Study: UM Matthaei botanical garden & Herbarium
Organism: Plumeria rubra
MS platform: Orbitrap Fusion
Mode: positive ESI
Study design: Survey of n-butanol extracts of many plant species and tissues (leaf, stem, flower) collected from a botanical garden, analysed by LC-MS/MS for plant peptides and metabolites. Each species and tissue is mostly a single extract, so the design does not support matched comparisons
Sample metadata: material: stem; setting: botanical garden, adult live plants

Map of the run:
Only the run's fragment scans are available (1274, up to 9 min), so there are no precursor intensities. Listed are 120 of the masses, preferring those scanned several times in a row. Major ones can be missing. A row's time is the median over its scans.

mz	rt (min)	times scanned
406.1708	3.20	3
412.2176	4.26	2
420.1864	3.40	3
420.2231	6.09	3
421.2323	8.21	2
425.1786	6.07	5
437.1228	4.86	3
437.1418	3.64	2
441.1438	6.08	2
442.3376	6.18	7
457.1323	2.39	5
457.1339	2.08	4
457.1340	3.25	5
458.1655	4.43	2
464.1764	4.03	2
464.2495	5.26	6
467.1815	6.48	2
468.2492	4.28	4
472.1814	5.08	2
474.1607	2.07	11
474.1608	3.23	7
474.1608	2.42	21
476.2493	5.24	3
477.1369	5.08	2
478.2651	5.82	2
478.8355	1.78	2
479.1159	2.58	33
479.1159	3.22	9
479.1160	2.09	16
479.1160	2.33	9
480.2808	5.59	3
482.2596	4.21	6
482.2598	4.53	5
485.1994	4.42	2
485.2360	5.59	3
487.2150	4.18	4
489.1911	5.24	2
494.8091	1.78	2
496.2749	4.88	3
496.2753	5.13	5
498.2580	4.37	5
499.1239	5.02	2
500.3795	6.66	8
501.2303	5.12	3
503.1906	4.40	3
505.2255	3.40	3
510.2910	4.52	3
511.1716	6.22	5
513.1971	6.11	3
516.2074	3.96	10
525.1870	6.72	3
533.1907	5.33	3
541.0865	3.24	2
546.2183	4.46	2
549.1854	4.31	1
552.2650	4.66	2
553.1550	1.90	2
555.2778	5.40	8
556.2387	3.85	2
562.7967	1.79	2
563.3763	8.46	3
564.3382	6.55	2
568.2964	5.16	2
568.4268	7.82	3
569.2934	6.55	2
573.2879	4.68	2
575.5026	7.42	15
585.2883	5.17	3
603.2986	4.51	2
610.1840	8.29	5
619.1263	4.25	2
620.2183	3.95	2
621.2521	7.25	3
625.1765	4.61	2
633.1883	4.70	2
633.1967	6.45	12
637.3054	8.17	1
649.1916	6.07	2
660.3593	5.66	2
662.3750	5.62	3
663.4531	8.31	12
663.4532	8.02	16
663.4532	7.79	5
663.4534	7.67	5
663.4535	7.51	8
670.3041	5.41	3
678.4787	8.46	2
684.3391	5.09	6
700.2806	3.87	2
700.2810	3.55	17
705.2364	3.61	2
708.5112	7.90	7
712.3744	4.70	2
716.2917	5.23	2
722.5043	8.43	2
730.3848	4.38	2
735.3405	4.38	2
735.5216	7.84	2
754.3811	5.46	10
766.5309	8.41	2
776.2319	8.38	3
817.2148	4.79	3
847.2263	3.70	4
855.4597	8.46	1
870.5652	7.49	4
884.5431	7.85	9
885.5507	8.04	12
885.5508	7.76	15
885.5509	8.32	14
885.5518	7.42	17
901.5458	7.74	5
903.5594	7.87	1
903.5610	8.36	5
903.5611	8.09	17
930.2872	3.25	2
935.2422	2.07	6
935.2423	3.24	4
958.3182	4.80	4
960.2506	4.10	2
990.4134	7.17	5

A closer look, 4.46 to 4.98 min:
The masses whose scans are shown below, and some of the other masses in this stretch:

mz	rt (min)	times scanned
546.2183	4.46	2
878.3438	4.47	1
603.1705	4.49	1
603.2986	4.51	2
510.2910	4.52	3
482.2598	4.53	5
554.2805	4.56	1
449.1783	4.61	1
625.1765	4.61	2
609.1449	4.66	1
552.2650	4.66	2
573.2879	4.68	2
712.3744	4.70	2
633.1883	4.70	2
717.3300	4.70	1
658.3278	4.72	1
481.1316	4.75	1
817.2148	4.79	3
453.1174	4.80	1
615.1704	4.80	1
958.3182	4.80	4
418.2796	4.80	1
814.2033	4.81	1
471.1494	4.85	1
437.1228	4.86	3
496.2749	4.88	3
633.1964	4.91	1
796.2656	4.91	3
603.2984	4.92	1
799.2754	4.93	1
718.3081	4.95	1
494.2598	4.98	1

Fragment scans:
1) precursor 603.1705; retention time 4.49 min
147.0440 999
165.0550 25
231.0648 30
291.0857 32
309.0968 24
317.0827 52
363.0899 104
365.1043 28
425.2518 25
Tentative composition C29H31O14+. (p = 0.59).
Peaks: 147.0440 C9H7O2+

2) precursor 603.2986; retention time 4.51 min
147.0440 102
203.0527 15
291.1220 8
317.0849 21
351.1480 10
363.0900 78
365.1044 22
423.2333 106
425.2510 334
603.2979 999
Ion C27H48NaO13+, likely [M+Na]+ of C27H48O13; structure open. (p = 0.93).
Peaks: 603.2979 C27H48NaO13+ precursor | 425.2510 C21H38NaO7+ | 365.1044 C12H22NaO11+ | 363.0900 C12H20NaO11+ | 317.0849 C11H18NaO9+ | 203.0527 C6H12NaO6+ | 147.0440 C9H7O2+
Possible structures for C27H48O13 [M+Na]+ (probability): C=CC(C)(CCC=C(C)CCC(OC1OC(CO)C(O)C(O)C1O)C(C)(C)O)OC1OC(CO)C(O)C(O)C1O (in silico) 0.13 | C=CC(C)(CCC=C(C)CCC(O)C(C)(C)OC1OC(CO)C(O)C(O)C1O)OC1OC(CO)C(O)C(O)C1O (in silico) 0.05 | not listed 0.82

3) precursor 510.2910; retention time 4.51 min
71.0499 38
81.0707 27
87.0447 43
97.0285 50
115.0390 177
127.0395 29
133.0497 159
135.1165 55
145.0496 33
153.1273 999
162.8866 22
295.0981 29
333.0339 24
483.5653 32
Tentative composition C23H44NO11+. (p = 0.61).
Peaks: 153.1273 C10H17O+ | 135.1165 C10H15+ | 133.0497 C5H9O4+ | 115.0390 C5H7O3+ | 97.0285 C5H5O2+ | 87.0447 C4H7O2+

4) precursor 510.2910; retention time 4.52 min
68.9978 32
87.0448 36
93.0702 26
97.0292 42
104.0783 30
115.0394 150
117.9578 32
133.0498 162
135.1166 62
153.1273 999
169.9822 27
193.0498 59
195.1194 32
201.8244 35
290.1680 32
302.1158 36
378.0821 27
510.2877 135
Tentative composition C23H44NO11+. (p = 0.61).
Peaks: 510.2877 C23H44NO11+ precursor | 193.0498 C10H9O4+ | 153.1273 C10H17O+ | 135.1166 C10H15+ | 133.0498 C5H9O4+ | 115.0394 C5H7O3+ | 97.0292 C5H5O2+

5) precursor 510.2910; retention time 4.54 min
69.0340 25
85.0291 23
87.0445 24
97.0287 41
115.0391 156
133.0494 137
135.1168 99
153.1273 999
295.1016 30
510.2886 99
Tentative composition C23H44NO11+. (p = 0.61).
Peaks: 510.2886 C23H44NO11+ precursor | 153.1273 C10H17O+ | 135.1168 C10H15+ | 133.0494 C5H9O4+ | 115.0391 C5H7O3+ | 97.0287 C5H5O2+

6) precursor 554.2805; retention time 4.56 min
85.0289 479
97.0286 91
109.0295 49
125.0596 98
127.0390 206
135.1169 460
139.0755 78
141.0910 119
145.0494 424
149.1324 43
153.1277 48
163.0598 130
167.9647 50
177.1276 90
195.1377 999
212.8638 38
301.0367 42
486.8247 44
Ion C24H44NO13+, likely [M+NH4]+ of C24H40O13; structure open. (p = 0.98).
Peaks: 195.1377 C12H19O2+ | 177.1276 C12H17O+ | 163.0598 C6H11O5+ | 153.1277 C10H17O+ | 149.1324 C11H17+ | 145.0494 C6H9O4+ | 141.0910 C8H13O2+ | 139.0755 C8H11O2+ | 135.1169 C10H15+ | 127.0390 C6H7O3+ | 125.0596 C7H9O2+ | 97.0286 C5H5O2+ | 85.0289 C4H5O2+

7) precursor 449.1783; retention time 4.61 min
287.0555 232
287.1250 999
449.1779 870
Ion C21H30NaO9+, likely [M+Na]+ of C21H30O9; structure open. (p = 0.91).
Peaks: 449.1779 C21H30NaO9+ precursor | 287.1250 C15H20NaO4+

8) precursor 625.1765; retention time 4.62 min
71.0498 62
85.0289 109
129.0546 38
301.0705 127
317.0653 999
Composition C28H33O16+; not identified further. (p = 1.00). Class: Flavonoids.
Peaks: 317.0653 C16H13O7+ | 301.0705 C16H13O6+ | 85.0289 C4H5O2+ | 71.0498 C4H7O+

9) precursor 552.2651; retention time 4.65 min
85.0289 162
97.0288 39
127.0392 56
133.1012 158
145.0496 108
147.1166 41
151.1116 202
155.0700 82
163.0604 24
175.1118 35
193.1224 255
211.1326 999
Ion C24H42NO13+, likely [M+NH4]+ of C24H38O13; structure open. (p = 1.00).
Peaks: 211.1326 C12H19O3+ | 193.1224 C12H17O2+ | 155.0700 C8H11O3+ | 151.1116 C10H15O+ | 147.1166 C11H15+ | 145.0496 C6H9O4+ | 133.1012 C10H13+ | 127.0392 C6H7O3+ | 85.0289 C4H5O2+

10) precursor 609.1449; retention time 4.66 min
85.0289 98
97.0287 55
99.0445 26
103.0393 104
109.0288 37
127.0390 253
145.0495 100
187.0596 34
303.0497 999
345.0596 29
[M+H]+ of C27H28O16; a weak lead is CC(O)(CC(=O)O)CC(=O)OCC1OC(Oc2c(-c3ccc(O)c(O)c3)oc3cc(O)cc(O)c3c2=O)C(O)C(O)C1O or something close to it. (p = 0.52).
Peaks: 303.0497 C15H11O7+ | 145.0495 C6H9O4+ | 127.0390 C6H7O3+ | 103.0393 C4H7O3+ | 97.0287 C5H5O2+ | 85.0289 C4H5O2+
Possible structures for C27H28O16 [M+H]+ (probability): CC(O)(CC(=O)O)CC(=O)OCC1OC(Oc2c(-c3ccc(O)c(O)c3)oc3cc(O)cc(O)c3c2=O)C(O)C(O)C1O 0.34 | not listed 0.66

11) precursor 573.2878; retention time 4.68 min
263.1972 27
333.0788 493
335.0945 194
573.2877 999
Ion C26H46NaO12+, likely [M+Na]+ of C26H46O12; structure open. (p = 0.99).
Peaks: 573.2877 C26H46NaO12+ precursor | 335.0945 C11H20NaO10+ | 333.0788 C11H18NaO10+

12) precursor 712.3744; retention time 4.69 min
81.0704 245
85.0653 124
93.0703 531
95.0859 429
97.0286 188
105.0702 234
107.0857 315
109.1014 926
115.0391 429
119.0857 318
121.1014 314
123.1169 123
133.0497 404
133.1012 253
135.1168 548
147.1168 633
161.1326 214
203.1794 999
Ion C32H58NO16+, likely [M+NH4]+ of C32H54O16; structure open. (p = 0.98).
Peaks: 203.1794 C15H23+ | 161.1326 C12H17+ | 147.1168 C11H15+ | 135.1168 C10H15+ | 133.1012 C10H13+ | 133.0497 C5H9O4+ | 123.1169 C9H15+ | 121.1014 C9H13+ | 119.0857 C9H11+ | 115.0391 C5H7O3+ | 109.1014 C8H13+ | 107.0857 C8H11+ | 105.0702 C8H9+ | 97.0286 C5H5O2+ | 95.0859 C7H11+ | 93.0703 C7H9+ | 85.0653 C5H9O+ | 81.0704 C6H9+

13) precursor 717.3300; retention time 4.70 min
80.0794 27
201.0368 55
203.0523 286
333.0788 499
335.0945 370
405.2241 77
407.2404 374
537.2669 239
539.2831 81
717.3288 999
Appears at about the same time as scan 12, and the two masses fit one molecule, C32H54O16, as [M+NH4]+ there and [M+Na]+ here. That would make the ion C32H54NaO16+.
Peaks: 717.3288 C32H54NaO16+ precursor | 539.2831 C26H44NaO10+ | 537.2669 C26H42NaO10+ | 407.2404 C21H36NaO6+ | 405.2241 C21H34NaO6+ | 335.0945 C11H20NaO10+ | 333.0788 C11H18NaO10+ | 203.0523 C6H12NaO6+ | 201.0368 C6H10NaO6+
Possible structures for C32H54O16 [M+Na]+ (probability): Atractyloside E, C=C1CC(OC2OC(COC3OCC(O)(CO)C3O)C(O)C(O)C2O)CC2(C)CCC(C(C)(C)OC3OC(CO)C(O)C(O)C3O)CC12 0.26 | not listed 0.74

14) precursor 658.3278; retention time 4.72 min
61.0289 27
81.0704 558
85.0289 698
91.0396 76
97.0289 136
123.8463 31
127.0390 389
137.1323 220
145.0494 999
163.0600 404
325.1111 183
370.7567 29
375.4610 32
Ion C28H52NO16+, likely [M+NH4]+ of C28H48O16; structure open. (p = 0.99).
Peaks: 163.0600 C6H11O5+ | 145.0494 C6H9O4+ | 137.1323 C10H17+ | 127.0390 C6H7O3+ | 97.0289 C5H5O2+ | 91.0396 C3H7O3+ | 85.0289 C4H5O2+ | 81.0704 C6H9+

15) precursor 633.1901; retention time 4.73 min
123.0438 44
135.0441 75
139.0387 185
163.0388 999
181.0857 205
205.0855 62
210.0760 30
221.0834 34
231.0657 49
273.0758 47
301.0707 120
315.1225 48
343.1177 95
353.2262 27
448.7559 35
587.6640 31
Low-mass fragments fit 139.0387 C7H7O3+. Formula candidates: C33H33N2O9S+, score 0.23; C22H38N2O17P+, score 0.10.

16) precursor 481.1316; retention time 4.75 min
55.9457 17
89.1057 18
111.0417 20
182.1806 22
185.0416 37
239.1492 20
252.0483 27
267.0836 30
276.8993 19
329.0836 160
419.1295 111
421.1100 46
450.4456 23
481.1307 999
Ion C20H26NaO12+, likely [M+Na]+ of C20H26O12; structure open. (p = 0.94).
Peaks: 481.1307 C20H26NaO12+ precursor | 421.1100 C18H22NaO10+ (loss of C2H4O2) | 329.0836 C12H18NaO9+ | 267.0836 C11H16NaO6+ | 185.0416 C6H10NaO5+ | 111.0417 C4H8NaO2+
Possible structures for C20H26O12 [M+Na]+ (probability): COC(=O)c1ccc(OC2OC(COC(=O)CC(C)(O)CC(=O)O)C(O)C(O)C2O)cc1 (in silico) 0.09 | COC(=O)c1ccccc1OC1OC(COC(=O)CC(C)(O)CC(=O)O)C(O)C(O)C1O (in silico) 0.05 | not listed 0.86

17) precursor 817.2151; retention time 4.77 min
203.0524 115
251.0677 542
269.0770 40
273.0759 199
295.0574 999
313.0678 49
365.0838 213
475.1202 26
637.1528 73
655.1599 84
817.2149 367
Tentative composition C38H41O20+. This scan alone may not settle the call.

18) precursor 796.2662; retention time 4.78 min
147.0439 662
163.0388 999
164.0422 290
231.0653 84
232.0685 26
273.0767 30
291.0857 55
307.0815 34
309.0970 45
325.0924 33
Tentative composition C36H46NO19+. (p = 0.57).
Peaks: 309.0970 C15H17O7+ | 291.0857 C15H15O6+ | 231.0653 C13H11O4+ | 163.0388 C9H7O3+ | 147.0439 C9H7O2+

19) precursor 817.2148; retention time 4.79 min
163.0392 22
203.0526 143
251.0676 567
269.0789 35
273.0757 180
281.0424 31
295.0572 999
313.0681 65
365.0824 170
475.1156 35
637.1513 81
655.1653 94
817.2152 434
Tentative composition C38H41O20+. This scan alone may not settle the call.

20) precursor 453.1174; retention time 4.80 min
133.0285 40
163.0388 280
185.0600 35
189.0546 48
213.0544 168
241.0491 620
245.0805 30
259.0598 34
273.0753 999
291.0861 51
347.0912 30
Tentative composition C24H21O9+. (p = 0.55).
Peaks: 291.0861 C15H15O6+ | 273.0753 C15H13O5+ | 241.0491 C14H9O4+ | 213.0544 C13H9O3+ | 189.0546 C11H9O3+ | 163.0388 C9H7O3+

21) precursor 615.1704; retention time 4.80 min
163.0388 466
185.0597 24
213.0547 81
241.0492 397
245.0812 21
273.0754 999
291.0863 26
Tentative composition C30H31O14+. (p = 0.81).
Peaks: 273.0754 C15H13O5+ | 241.0492 C14H9O4+ | 213.0547 C13H9O3+ | 163.0388 C9H7O3+

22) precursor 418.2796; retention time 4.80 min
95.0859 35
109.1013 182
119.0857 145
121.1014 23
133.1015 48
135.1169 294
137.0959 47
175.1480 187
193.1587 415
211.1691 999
Ion C21H40NO7+, likely [M+NH4]+ of C21H36O7; structure open. (p = 0.88).
Peaks: 211.1691 C13H23O2+ | 193.1587 C13H21O+ | 175.1480 C13H19+ | 137.0959 C9H13O+ | 135.1169 C10H15+ | 133.1015 C10H13+ | 119.0857 C9H11+ | 109.1013 C8H13+

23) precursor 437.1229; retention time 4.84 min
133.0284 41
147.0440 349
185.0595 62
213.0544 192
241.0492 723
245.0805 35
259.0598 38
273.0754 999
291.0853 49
Composition C24H21O8+; not identified further. (p = 0.97).
Peaks: 273.0754 C15H13O5+ | 241.0492 C14H9O4+ | 213.0544 C13H9O3+ | 185.0595 C12H9O2+ | 147.0440 C9H7O2+ | 133.0284 C8H5O2+

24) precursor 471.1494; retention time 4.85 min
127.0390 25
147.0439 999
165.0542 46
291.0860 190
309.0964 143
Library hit: O=C(C=Cc1ccc(O)cc1)OCC1OC(O)C(OC2OC(CO)C(O)C(O)C2O)C(O)C1O; C21H28O13; [M+H-H2O]+. Stereochemistry is not determined.
Peaks: 309.0964 C15H17O7+ | 291.0860 C15H15O6+ | 165.0542 C9H9O3+ | 147.0439 C9H7O2+

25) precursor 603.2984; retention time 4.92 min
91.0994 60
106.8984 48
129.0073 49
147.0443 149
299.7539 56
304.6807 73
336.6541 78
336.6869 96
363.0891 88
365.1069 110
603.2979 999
Tentative composition C27H48NaO13+.

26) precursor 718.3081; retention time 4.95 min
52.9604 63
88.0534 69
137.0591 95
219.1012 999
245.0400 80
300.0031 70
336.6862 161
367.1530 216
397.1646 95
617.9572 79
Ion C36H48NO14+, likely [M+NH4]+ of C36H44O14; structure open. This scan alone may not settle the call. (p = 0.78).
Peaks: 397.1646 C23H25O6+ | 367.1530 C22H23O5+ | 219.1012 C13H15O3+ | 137.0591 C8H9O2+

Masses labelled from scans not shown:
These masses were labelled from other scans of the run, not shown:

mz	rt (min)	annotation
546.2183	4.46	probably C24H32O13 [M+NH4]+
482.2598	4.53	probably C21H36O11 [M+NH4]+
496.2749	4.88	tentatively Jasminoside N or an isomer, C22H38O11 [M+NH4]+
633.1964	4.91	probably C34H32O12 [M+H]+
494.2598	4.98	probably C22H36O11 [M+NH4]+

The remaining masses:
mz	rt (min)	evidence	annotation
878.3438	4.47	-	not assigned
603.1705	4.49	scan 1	tentatively C29H31O14+
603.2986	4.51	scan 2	probably C27H48O13 [M+Na]+
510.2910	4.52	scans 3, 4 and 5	tentatively C23H44NO11+
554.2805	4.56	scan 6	probably C24H40O13 [M+NH4]+
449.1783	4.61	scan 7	probably C21H30O9 [M+Na]+
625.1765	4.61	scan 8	C28H33O16+
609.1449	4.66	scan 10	tentatively CC(O)(CC(=O)O)CC(=O)OCC1OC(Oc2c(-c3ccc(O)c(O)c3)oc3cc(O)cc(O)c3c2=O)C(O)C(O)C1O or an isomer, C27H28O16 [M+H]+
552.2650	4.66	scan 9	probably C24H38O13 [M+NH4]+
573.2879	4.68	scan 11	probably C26H46O12 [M+Na]+
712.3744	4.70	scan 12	probably C32H54O16 [M+NH4]+
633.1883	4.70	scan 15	not assigned
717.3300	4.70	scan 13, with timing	probably [M+Na]+ of the molecule that gives 712.3744 (C32H54O16)
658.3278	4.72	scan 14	probably C28H48O16 [M+NH4]+
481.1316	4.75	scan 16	probably C20H26O12 [M+Na]+
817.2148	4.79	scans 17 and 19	tentatively C38H41O20+
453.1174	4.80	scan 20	tentatively C24H21O9+
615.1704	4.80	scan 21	tentatively C30H31O14+
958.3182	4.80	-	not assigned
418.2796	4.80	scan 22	probably C21H36O7 [M+NH4]+
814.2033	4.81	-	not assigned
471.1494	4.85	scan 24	putatively O=C(C=Cc1ccc(O)cc1)OCC1OC(O)C(OC2OC(CO)C(O)C(O)C2O)C(O)C1O or an isomer, C21H28O13 [M+H-H2O]+
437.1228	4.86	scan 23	C24H21O8+
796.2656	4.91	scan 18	tentatively C36H46NO19+
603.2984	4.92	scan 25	tentatively C27H48NaO13+
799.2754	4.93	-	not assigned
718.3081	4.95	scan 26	probably C36H44O14 [M+NH4]+

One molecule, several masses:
- At 4.70 min, 2 masses probably come from one molecule, C32H54O16: 712.3744 [M+NH4]+ and 717.3300 [M+Na]+.